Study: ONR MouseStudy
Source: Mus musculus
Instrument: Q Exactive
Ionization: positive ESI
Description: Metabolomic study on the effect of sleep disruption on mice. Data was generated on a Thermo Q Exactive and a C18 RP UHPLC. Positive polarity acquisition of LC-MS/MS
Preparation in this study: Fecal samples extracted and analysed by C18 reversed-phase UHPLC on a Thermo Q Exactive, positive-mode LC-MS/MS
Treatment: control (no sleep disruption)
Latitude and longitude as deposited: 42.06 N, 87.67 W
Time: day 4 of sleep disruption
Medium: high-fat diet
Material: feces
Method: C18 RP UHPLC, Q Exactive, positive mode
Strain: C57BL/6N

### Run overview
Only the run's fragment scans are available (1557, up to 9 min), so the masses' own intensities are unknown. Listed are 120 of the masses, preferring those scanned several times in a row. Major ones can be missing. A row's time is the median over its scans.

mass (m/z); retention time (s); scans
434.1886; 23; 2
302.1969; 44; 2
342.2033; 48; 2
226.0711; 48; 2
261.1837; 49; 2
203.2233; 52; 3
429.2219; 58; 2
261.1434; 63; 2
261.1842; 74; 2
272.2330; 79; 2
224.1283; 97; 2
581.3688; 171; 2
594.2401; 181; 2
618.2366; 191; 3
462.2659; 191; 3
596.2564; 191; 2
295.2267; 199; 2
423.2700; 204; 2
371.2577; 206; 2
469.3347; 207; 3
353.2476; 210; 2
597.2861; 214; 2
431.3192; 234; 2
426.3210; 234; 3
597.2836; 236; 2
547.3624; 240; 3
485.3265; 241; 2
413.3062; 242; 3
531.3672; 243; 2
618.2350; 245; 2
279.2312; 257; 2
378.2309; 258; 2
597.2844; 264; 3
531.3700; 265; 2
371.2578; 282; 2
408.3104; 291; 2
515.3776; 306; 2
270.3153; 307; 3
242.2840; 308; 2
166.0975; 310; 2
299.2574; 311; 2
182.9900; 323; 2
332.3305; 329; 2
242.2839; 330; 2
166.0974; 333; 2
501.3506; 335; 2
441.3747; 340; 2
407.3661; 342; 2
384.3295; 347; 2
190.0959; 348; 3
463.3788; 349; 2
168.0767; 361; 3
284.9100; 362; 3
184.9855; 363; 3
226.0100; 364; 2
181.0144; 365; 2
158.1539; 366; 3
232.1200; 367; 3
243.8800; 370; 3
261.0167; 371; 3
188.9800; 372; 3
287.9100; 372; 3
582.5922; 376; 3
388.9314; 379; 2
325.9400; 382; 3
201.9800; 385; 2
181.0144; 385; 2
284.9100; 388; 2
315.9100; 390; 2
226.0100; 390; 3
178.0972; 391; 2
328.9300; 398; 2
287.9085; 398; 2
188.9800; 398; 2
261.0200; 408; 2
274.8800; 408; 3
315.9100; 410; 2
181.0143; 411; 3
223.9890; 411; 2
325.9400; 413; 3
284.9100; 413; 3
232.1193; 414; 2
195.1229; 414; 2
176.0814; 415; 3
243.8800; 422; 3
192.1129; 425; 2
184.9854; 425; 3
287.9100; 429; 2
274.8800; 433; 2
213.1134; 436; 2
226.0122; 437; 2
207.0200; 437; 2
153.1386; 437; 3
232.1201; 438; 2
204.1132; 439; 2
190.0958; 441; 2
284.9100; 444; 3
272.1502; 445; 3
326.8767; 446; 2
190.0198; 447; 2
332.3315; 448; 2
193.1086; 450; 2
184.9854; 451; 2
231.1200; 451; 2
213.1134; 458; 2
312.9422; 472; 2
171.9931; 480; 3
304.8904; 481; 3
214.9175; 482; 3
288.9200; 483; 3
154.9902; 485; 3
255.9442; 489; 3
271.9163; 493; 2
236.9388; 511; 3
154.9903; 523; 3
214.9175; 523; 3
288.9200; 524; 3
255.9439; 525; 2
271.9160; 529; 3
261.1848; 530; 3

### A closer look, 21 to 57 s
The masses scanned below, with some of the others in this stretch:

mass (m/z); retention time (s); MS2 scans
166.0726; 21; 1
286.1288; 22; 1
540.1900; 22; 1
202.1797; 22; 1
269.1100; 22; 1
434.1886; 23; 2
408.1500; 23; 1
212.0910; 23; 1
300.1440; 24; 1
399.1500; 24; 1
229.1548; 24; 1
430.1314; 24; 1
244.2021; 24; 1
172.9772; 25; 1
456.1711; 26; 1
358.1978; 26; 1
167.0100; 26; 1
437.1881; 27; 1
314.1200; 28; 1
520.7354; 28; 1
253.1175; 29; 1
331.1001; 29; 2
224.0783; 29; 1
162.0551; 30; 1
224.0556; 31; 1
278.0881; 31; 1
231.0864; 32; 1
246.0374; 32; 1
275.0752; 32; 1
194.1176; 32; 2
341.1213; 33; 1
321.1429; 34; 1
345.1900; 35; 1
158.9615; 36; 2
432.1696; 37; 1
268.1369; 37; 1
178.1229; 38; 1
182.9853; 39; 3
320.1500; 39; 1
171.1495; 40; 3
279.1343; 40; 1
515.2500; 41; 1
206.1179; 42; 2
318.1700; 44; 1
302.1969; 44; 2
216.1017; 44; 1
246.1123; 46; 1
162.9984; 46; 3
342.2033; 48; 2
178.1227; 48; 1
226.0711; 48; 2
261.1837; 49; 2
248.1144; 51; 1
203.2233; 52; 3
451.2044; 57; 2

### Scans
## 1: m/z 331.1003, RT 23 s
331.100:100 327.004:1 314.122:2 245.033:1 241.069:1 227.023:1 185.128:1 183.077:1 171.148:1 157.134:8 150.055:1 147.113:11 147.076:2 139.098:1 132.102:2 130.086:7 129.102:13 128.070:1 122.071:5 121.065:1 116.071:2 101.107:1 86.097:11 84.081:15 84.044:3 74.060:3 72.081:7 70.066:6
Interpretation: Fragments with one fitting formula: 86.097 C5H12N+, 84.081 C5H10N+, 84.044 C4H6NO+, 72.081 C4H10N+, 70.066 C4H8N+. Possible markers: 86.097 (leucine or isoleucine immonium), 84.081 (lysine or pipecolate immonium), 84.044 (glutamate or glutamine fragment). Candidate ion formulas, none certain: C10H15N6O7+ 0.21; C8H20N4O8P+ 0.19. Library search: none.

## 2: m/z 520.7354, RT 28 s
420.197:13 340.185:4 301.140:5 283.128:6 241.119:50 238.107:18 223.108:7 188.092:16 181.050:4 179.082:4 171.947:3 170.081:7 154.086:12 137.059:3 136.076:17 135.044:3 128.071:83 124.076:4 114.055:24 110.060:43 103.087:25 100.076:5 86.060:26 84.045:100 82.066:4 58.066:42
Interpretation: Fragments with one fitting formula: 114.055 C5H8NO2+, 103.087 C4H11N2O+, 86.060 C4H8NO+, 84.045 C4H6NO+, 58.066 C3H8N+. Possible markers: 84.045 (glutamate or glutamine fragment). Formula: undetermined. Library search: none.

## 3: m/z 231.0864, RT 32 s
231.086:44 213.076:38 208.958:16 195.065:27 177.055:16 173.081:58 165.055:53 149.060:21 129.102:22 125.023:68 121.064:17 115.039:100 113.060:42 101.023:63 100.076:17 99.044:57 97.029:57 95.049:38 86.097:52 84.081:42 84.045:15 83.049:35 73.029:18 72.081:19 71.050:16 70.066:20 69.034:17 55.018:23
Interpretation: Mass differences fit H2O to 213.076, 2 H2O to 195.065, C5H8O4 to 99.044, C6H10O5 to 69.034. Fragments with one fitting formula: 115.039 C5H7O3+, 101.023 C4H5O3+, 84.081 C5H10N+, 70.066 C4H8N+, 55.018 C3H3O+. Possible markers: 84.081 (lysine or pipecolate immonium), 70.066 (proline immonium). Formula: undetermined. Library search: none.

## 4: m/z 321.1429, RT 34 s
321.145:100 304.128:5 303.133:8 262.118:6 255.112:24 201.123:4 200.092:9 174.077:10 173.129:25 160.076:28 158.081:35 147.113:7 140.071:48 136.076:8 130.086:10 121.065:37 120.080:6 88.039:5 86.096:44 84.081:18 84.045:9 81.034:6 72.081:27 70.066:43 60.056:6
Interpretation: Mass differences fit H2O to 303.133. Tentative composition C16H21N2O5+.

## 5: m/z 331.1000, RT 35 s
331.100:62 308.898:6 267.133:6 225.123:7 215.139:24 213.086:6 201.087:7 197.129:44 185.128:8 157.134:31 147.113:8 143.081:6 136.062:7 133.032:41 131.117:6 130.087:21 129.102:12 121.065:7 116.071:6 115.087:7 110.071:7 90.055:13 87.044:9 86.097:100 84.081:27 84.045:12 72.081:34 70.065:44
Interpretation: Fragments with one fitting formula: 90.055 C3H8NO2+, 86.097 C5H12N+, 84.081 C5H10N+, 72.081 C4H10N+, 70.065 C4H8N+. Possible markers: 86.097 (leucine or isoleucine immonium), 84.081 (lysine or pipecolate immonium), 70.065 (proline immonium). Formula: undetermined. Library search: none.

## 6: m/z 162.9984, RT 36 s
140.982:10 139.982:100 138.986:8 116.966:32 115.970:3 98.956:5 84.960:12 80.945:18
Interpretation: Reads as inorganic or metal-containing ion.

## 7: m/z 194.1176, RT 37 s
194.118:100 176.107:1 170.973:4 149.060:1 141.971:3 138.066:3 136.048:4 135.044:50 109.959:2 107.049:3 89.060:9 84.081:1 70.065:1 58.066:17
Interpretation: Mass differences fit C3H9N to 135.044. Likely formula C11H16NO2 ([M]+, ion C11H16NO2+).
Possible structures for C11H16NO2 [M]+ (probability):
- (4-carboxyphenyl)methyl-trimethylazanium, C[N+](C)(C)Cc1ccc(C(=O)O)cc1, p=55%
- (3-carboxyphenyl)methyl-trimethylazanium, C[N+](C)(C)Cc1cccc(C(=O)O)c1, p=6%
- something else, p=39%

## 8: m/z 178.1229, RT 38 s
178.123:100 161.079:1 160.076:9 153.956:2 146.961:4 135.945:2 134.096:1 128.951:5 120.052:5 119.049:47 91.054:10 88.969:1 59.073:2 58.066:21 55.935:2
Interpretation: Mass differences fit C3H9N to 119.049. Ion formula C11H16NO+; adduct and structure open. A better scan would help confirm this.
Possible structures for C11H16NO [M]+ (probability):
- (2-formylphenyl)methyl-trimethylazanium, C[N+](C)(C)Cc1ccccc1C=O, p=34%
- (3-formylphenyl)methyl-trimethylazanium, C[N+](C)(C)Cc1cccc(C=O)c1, p=17%
- trimethyl(phenacyl)azanium, C[N+](C)(C)CC(=O)c1ccccc1, p=7%
- (4-formylphenyl)methyl-trimethylazanium, C[N+](C)(C)Cc1ccc(C=O)cc1, p=5%
- something else, p=37%

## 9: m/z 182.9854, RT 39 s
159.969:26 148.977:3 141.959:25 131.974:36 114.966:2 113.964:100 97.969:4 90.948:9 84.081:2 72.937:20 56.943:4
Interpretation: Reads as inorganic or metal-containing ion.

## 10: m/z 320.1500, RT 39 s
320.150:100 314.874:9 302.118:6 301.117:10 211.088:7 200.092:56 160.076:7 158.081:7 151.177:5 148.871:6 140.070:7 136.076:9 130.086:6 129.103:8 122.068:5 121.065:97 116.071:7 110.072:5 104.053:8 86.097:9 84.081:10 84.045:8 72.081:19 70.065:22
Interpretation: Fragments with one fitting formula: 86.097 C5H12N+, 84.081 C5H10N+, 84.045 C4H6NO+, 72.081 C4H10N+, 70.065 C4H8N+. Possible markers: 70.065 (proline immonium). Candidate ion formulas, none certain: C17H22NO5+ 0.51; C14H26NO5S+ 0.13. The first would be C17H21NO5 as [M+H]+. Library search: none.

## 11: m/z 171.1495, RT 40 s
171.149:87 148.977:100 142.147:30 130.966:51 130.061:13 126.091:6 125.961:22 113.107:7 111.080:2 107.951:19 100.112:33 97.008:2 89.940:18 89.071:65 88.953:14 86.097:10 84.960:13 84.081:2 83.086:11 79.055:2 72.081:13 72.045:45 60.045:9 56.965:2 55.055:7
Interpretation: Tentative composition C9H19N2O+.

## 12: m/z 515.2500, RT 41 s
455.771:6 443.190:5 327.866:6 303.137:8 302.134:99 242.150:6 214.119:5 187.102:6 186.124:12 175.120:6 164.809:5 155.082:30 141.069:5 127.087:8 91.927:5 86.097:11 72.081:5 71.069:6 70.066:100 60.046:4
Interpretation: Likely formula C21H34N6O9 ([M+H]+, ion C21H35N6O9+).
Possible structures for C21H34N6O9 [M+H]+ (probability):
- CC(C)C(NC(=O)C(N)CC(N)=O)C(=O)N1CCCC1C(=O)NCC(=O)NC(CCC(=O)O)C(=O)O (in silico), p=21%
- something else, p=79%

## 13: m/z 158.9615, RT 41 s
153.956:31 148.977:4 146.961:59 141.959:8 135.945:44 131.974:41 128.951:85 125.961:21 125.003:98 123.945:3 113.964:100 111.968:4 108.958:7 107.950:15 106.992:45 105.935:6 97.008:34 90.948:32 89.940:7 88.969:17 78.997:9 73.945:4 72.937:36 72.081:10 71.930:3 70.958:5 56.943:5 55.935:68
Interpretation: Reads as salt cluster ion.

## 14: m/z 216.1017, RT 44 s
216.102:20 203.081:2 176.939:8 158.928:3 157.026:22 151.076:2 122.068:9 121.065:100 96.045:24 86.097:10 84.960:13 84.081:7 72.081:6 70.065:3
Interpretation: Likely formula C13H13NO2 ([M+H]+, ion C13H14NO2+).

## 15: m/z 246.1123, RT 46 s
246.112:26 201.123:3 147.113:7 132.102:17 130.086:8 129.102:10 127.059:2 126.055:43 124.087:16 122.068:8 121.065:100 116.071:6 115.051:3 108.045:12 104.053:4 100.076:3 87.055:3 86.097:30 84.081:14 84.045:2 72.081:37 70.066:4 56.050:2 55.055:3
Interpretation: Ion formula C14H16NO3+; adduct and structure open.

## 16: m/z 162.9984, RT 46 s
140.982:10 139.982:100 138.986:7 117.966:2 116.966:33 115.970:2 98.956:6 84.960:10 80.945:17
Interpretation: Reads as inorganic or metal-containing ion.

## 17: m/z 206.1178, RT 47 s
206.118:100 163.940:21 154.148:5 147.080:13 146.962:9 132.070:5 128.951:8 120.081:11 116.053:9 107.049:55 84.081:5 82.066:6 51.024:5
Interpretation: Likely formula C12H15NO2 ([M+H]+, ion C12H16NO2+).

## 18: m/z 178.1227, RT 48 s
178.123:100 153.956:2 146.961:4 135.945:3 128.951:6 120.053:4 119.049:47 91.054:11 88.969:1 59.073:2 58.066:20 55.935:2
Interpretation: Mass differences fit C3H9N to 119.049. Likely trimethyl(phenacyl)azanium, C[N+](C)(C)CC(=O)c1ccccc1 (C11H16NO, [M]+). A better scan would help confirm this.
Possible structures for C11H16NO [M]+ (probability):
- trimethyl(phenacyl)azanium, C[N+](C)(C)CC(=O)c1ccccc1, p=72%
- something else, p=28%

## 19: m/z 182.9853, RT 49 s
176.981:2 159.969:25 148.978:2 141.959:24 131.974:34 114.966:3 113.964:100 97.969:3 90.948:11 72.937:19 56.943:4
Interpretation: Reads as inorganic or metal-containing ion.

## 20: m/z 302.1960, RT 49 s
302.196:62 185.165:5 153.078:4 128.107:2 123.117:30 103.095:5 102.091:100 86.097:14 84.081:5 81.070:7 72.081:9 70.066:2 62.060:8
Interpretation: Tentative composition C15H28NO5+.
Possible structures for C15H27NO5 [M+H]+ (probability):
- CC1(C)CC(OC(=O)CCC(=O)O)CC(C)(C)N1CCO, p=18%
- CCON1C(C)(C)CC(OC(=O)CCC(=O)O)CC1(C)C, p=5%
- something else, p=77%

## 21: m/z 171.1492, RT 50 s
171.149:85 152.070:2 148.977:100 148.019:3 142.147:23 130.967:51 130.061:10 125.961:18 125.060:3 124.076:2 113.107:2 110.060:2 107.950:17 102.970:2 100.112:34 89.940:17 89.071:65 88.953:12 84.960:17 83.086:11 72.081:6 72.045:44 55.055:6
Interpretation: Tentative composition C9H19N2O+.

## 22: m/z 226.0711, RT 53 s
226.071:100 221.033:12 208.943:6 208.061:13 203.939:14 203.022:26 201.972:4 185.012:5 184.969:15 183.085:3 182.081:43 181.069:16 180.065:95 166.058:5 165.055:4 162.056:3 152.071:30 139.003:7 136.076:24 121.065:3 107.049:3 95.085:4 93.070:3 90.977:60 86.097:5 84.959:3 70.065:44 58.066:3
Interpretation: Likely formula C10H11NO5 ([M+H]+, ion C10H12NO5+).

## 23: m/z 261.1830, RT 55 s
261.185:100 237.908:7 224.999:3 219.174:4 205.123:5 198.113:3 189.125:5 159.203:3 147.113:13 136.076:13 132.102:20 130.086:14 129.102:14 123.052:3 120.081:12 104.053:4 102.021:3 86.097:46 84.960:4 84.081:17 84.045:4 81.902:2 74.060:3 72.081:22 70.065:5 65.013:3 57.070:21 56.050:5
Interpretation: Fragments with one fitting formula: 86.097 C5H12N+, 84.081 C5H10N+, 72.081 C4H10N+, 70.065 C4H8N+, 57.070 C4H9+. Possible markers: 86.097 (leucine or isoleucine immonium), 84.081 (lysine or pipecolate immonium). Formula: undetermined. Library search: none.

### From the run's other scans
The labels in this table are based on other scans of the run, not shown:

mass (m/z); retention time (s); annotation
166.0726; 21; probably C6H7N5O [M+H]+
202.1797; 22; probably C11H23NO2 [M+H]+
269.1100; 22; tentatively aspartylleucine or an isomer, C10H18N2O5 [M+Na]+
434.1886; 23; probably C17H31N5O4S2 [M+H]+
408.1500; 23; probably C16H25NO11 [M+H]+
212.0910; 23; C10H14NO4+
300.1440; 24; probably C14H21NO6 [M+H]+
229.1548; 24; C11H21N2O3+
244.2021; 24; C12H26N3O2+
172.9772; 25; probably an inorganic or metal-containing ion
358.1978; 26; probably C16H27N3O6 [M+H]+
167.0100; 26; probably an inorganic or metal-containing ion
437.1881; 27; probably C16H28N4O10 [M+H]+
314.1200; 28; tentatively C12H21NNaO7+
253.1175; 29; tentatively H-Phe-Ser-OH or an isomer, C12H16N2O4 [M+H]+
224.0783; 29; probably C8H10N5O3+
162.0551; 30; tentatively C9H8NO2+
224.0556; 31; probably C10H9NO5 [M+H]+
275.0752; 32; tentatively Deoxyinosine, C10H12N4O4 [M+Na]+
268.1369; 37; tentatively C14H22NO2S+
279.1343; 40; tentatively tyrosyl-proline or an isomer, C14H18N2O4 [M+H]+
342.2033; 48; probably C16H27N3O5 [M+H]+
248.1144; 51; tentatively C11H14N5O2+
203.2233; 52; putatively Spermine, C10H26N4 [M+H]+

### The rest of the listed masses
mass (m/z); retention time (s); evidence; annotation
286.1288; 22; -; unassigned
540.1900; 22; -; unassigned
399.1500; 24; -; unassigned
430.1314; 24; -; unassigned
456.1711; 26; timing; probably [M+Na]+ of the molecule that gives 434.1886 (C17H31N5O4S2)
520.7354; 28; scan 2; unassigned
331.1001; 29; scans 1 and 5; unassigned
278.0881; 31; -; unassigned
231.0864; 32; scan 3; unassigned
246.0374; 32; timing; probably [M+Na]+ of the molecule that gives 224.0556 (C10H9NO5)
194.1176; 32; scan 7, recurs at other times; probably C11H16NO2 [M]+ (perhaps background, or a peak's tail)
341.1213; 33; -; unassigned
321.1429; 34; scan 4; tentatively C16H21N2O5+
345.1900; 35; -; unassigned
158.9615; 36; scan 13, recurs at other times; probably a salt cluster ion (perhaps background, or a peak's tail)
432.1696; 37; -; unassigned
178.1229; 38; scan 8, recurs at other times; probably C11H16NO+ (perhaps background, or a peak's tail)
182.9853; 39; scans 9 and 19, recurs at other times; probably an inorganic or metal-containing ion (perhaps background, or a peak's tail)
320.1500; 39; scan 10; unassigned
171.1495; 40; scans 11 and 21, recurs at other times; tentatively C9H19N2O+ (perhaps background, or a peak's tail)
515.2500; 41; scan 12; probably C21H34N6O9 [M+H]+
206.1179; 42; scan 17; probably C12H15NO2 [M+H]+
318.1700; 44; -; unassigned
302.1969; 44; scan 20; tentatively C15H28NO5+
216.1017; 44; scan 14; probably C13H13NO2 [M+H]+
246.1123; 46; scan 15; C14H16NO3+
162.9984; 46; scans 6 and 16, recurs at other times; probably an inorganic or metal-containing ion (perhaps background, or a peak's tail)
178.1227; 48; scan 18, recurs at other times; likely trimethyl(phenacyl)azanium, C11H16NO [M]+ (perhaps background, or a peak's tail)
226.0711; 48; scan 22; probably C10H11NO5 [M+H]+
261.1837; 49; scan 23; unassigned
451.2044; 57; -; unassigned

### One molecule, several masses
- At 23 s, 2 masses probably come from one molecule, C17H31N5O4S2: 434.1886 [M+H]+ and 456.1711 [M+Na]+.
- At 31 s, 2 masses probably come from one molecule, C10H9NO5: 224.0556 [M+H]+ and 246.0374 [M+Na]+.